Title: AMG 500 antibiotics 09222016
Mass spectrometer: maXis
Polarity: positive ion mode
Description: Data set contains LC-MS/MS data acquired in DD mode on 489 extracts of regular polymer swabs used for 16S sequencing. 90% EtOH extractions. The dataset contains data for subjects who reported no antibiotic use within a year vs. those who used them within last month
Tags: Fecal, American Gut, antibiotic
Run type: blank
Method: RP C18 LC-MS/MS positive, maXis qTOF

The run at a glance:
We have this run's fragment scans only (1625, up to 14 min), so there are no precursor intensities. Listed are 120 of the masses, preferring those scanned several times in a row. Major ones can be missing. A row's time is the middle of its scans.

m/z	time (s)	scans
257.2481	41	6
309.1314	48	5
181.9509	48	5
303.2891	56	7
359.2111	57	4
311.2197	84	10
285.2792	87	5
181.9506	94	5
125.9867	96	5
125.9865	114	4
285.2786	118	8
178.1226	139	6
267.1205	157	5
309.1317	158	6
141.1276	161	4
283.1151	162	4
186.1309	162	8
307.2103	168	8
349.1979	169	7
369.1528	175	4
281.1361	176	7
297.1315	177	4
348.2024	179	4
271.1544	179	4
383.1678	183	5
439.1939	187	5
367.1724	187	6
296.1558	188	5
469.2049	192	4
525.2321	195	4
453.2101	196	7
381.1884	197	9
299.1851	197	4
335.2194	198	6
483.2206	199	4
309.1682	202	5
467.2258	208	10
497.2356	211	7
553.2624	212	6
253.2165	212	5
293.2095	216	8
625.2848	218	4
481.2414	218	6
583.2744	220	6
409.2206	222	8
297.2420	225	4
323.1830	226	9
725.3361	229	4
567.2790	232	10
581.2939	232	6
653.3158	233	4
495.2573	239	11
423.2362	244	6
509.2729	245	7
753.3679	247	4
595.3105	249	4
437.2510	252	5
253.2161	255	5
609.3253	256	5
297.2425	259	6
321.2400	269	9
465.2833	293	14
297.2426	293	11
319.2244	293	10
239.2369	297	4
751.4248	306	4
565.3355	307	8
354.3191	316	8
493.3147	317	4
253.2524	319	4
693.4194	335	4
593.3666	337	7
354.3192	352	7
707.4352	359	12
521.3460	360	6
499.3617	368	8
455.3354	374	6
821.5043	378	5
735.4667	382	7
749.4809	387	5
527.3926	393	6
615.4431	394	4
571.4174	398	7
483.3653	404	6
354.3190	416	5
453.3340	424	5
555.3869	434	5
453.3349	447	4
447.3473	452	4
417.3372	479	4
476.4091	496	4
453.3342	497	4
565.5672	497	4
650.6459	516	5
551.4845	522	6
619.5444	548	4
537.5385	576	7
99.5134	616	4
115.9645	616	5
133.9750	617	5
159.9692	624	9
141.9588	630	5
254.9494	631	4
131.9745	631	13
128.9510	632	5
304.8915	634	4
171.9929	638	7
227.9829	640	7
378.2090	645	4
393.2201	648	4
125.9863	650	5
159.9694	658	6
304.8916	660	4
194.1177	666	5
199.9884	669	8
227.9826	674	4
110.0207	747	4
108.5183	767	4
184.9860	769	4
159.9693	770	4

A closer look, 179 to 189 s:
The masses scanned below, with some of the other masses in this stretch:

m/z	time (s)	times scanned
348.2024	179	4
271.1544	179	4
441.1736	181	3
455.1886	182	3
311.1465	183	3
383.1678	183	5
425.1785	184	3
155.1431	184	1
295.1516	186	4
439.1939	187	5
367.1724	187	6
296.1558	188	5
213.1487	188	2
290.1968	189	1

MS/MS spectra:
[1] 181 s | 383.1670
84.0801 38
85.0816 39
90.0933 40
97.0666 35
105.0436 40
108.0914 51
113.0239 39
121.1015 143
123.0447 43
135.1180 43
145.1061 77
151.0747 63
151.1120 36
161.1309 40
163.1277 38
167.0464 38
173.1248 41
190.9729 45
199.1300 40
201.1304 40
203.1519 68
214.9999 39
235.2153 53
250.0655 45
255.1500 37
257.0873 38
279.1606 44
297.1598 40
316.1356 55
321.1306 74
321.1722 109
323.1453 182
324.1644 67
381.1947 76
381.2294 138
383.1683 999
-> Neutral losses: C2H4O2 to 323.1453. Small ions: 151.1120 C10H15O+, 123.0447 C7H7O2+, 121.1015 C9H13+, 113.0239 C5H5O3+, 84.0801 C5H10N+. Possible markers: 84.0801 (lysine or pipecolate immonium).

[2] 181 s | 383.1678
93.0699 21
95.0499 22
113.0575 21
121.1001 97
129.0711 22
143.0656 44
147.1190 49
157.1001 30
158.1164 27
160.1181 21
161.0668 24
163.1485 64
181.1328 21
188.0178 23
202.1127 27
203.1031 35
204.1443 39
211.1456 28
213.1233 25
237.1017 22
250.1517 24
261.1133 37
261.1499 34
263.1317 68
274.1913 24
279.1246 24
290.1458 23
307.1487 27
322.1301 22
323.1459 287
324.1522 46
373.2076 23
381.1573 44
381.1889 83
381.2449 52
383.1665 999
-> Ion formula probably C17H28NaO8+. (p = 0.60).
Annotated peaks:
383.1665 C17H28NaO8+ precursor
323.1459 C15H24NaO6+ loss of C2H4O2
261.1499 C16H21O3+
261.1133 C15H17O4+
203.1031 C11H16NaO2+
163.1485 C12H19+
157.1001 C12H13+
121.1001 C9H13+
113.0575 C4H10NaO2+
95.0499 C6H7O+
93.0699 C7H9+

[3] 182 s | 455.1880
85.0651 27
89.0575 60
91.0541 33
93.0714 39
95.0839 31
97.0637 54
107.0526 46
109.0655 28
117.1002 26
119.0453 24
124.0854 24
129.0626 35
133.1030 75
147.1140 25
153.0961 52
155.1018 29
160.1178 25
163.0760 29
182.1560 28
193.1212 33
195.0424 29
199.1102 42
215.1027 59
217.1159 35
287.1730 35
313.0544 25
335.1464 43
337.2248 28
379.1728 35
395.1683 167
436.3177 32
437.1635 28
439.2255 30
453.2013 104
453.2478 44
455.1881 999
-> Neutral losses: C2H4O2 to 395.1683. Small ions: 109.0655 C7H9O+, 91.0541 C7H7+, 85.0651 C5H9O+. Possible markers: 91.0541 (benzyl or tropylium).

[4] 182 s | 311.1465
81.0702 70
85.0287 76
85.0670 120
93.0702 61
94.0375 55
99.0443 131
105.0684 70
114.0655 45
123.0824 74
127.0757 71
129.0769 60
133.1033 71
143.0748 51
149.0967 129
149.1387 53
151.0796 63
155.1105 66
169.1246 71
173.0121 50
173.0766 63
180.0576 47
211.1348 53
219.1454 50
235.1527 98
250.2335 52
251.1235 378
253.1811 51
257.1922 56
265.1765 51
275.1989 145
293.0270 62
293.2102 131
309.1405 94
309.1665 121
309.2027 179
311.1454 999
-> Ion formula probably C14H24NaO6+.

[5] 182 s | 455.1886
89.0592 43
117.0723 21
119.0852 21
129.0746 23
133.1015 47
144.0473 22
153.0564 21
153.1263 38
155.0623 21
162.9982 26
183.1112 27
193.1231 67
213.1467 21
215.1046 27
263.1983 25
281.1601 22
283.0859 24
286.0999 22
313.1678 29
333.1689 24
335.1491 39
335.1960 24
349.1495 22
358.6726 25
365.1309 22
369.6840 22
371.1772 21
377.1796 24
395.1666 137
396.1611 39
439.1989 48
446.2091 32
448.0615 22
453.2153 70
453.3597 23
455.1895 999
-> Ion formula probably C20H32NaO10+.

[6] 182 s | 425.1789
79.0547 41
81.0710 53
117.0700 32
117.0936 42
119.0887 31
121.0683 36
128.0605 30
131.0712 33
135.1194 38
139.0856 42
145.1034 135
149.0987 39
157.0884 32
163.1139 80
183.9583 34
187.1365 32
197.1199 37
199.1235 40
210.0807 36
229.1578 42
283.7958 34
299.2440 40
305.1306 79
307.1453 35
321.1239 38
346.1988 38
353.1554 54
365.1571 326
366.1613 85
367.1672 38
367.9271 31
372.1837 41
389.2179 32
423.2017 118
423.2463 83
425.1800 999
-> Ion formula probably C19H30NaO9+. This scan alone may not settle the call.

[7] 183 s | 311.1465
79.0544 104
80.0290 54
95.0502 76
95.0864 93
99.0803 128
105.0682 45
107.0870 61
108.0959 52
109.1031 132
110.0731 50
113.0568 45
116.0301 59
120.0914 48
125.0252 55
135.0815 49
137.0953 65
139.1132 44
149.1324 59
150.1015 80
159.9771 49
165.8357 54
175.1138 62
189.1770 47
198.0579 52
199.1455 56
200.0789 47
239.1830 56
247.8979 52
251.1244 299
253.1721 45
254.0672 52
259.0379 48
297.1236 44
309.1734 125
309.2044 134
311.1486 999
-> Ion formula probably C14H24NaO6+.

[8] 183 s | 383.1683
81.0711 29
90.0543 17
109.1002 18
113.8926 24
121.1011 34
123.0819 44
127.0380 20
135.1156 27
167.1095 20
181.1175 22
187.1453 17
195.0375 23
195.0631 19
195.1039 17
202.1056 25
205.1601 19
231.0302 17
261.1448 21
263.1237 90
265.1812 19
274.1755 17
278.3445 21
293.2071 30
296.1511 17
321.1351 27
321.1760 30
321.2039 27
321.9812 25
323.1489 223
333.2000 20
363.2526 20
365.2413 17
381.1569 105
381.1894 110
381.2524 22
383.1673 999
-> Ion formula C17H28NaO8+; adduct and structure open. This scan alone may not settle the call.

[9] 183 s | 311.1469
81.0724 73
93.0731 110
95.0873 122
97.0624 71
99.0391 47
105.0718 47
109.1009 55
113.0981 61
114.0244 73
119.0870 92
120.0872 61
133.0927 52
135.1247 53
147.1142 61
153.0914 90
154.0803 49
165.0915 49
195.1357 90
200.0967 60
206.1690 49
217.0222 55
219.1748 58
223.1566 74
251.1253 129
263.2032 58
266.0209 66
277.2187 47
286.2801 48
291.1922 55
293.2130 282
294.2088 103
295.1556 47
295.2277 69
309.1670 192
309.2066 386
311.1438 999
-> Neutral losses: C2H4O2 to 251.1253. Small ions: 109.1009 C8H13+.

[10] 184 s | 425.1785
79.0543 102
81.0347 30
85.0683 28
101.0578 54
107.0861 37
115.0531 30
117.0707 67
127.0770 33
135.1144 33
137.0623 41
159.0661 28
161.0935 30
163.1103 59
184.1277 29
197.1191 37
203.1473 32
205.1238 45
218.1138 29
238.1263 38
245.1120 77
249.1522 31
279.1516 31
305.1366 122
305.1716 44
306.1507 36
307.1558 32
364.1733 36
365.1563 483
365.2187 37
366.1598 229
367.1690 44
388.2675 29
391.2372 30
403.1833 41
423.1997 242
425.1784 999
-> Ion formula probably C19H30NaO9+. This scan alone may not settle the call. (p = 0.70).
Annotated peaks:
425.1784 C19H30NaO9+ precursor
365.1563 C17H26NaO7+ loss of C2H4O2
307.1558 C17H23O5+
305.1716 C16H26NaO4+
161.0935 C9H14NaO+
159.0661 C7H11O4+
117.0707 C9H9+
115.0531 C9H7+
107.0861 C8H11+
79.0543 C6H7+

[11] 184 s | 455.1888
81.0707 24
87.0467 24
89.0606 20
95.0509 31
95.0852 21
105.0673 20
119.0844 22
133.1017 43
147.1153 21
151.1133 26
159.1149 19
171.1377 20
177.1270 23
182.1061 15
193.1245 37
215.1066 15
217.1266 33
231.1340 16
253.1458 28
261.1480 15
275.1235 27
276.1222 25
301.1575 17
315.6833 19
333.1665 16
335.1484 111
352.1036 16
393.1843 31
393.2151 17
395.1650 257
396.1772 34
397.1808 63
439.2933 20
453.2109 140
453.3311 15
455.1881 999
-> Ion formula probably C20H32NaO10+. (p = 0.68).
Annotated peaks:
455.1881 C20H32NaO10+ precursor
397.1808 C18H30NaO8+ loss of C2H2O2
395.1650 C18H28NaO8+ loss of C2H4O2
333.1665 C17H26NaO5+
275.1235 C14H20NaO4+
261.1480 C16H21O3+
231.1340 C13H20NaO2+
215.1066 C14H15O2+
177.1270 C12H17O+
171.1377 C10H19O2+
133.1017 C10H13+
95.0852 C7H11+
89.0606 C4H9O2+
81.0707 C6H9+

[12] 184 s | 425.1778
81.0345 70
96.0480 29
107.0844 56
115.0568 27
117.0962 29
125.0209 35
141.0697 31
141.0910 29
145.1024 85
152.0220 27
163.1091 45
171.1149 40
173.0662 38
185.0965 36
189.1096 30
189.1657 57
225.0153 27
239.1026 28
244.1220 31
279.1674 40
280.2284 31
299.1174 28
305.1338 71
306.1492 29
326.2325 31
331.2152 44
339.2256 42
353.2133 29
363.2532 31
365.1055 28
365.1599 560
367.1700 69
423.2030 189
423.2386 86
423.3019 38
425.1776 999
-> Ion formula probably C19H30NaO9+. (p = 0.55).
Annotated peaks:
425.1776 C19H30NaO9+ precursor
365.1599 C19H25O7+
305.1338 C15H22NaO5+
185.0965 C13H13O+
163.1091 C9H16NaO+
141.0910 C8H13O2+
141.0697 C11H9+
125.0209 C4H6NaO3+
107.0844 C8H11+

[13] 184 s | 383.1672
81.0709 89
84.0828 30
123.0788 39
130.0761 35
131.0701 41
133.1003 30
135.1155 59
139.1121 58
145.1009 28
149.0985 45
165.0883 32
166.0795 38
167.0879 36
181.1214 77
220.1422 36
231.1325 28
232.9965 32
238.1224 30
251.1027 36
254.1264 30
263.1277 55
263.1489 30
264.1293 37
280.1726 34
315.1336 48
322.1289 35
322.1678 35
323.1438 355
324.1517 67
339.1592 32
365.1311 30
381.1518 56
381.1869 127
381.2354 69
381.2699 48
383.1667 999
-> Ion formula probably C17H28NaO8+. This scan alone may not settle the call.

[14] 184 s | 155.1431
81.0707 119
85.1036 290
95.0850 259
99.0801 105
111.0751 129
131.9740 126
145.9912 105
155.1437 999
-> Ion formula probably C10H19O+. The call may need more than this one scan.

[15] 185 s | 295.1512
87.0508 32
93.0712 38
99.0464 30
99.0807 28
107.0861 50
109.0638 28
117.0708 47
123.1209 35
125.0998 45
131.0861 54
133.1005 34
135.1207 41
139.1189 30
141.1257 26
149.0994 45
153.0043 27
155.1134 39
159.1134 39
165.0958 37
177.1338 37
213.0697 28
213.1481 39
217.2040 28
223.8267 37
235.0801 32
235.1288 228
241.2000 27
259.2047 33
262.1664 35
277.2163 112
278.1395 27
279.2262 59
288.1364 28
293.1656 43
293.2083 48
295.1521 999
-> Ion formula probably C14H24NaO5+.

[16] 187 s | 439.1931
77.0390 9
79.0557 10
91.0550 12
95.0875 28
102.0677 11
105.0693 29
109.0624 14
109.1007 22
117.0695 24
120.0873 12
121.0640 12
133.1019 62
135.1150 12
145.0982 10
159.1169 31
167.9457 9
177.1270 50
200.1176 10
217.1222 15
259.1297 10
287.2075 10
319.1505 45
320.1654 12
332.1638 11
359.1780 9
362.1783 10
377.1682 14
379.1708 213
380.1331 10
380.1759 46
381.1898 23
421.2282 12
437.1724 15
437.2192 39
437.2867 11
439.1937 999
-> Ion formula probably C20H32NaO9+. (p = 0.55).
Annotated peaks:
439.1937 C20H32NaO9+ precursor
379.1708 C18H28NaO7+ loss of C2H4O2
319.1505 C16H24NaO5+
259.1297 C14H20NaO3+
217.1222 C14H17O2+
177.1270 C12H17O+
159.1169 C12H15+
133.1019 C10H13+
121.0640 C8H9O+
117.0695 C9H9+
109.1007 C8H13+
109.0624 C5H10NaO+
105.0693 C8H9+
91.0550 C7H7+
77.0390 C6H5+

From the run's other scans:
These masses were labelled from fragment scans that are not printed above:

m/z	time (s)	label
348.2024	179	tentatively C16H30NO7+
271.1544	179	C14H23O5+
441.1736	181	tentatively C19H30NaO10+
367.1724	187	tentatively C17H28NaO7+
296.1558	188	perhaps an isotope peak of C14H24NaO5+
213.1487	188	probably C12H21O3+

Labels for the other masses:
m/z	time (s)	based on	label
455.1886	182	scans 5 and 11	tentatively C20H32NaO10+
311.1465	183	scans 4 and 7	tentatively C14H24NaO6+
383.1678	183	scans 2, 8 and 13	tentatively C17H28NaO8+
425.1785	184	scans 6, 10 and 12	tentatively C19H30NaO9+
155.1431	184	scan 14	tentatively C10H19O+
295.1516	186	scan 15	tentatively C14H24NaO5+
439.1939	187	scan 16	tentatively C20H32NaO9+
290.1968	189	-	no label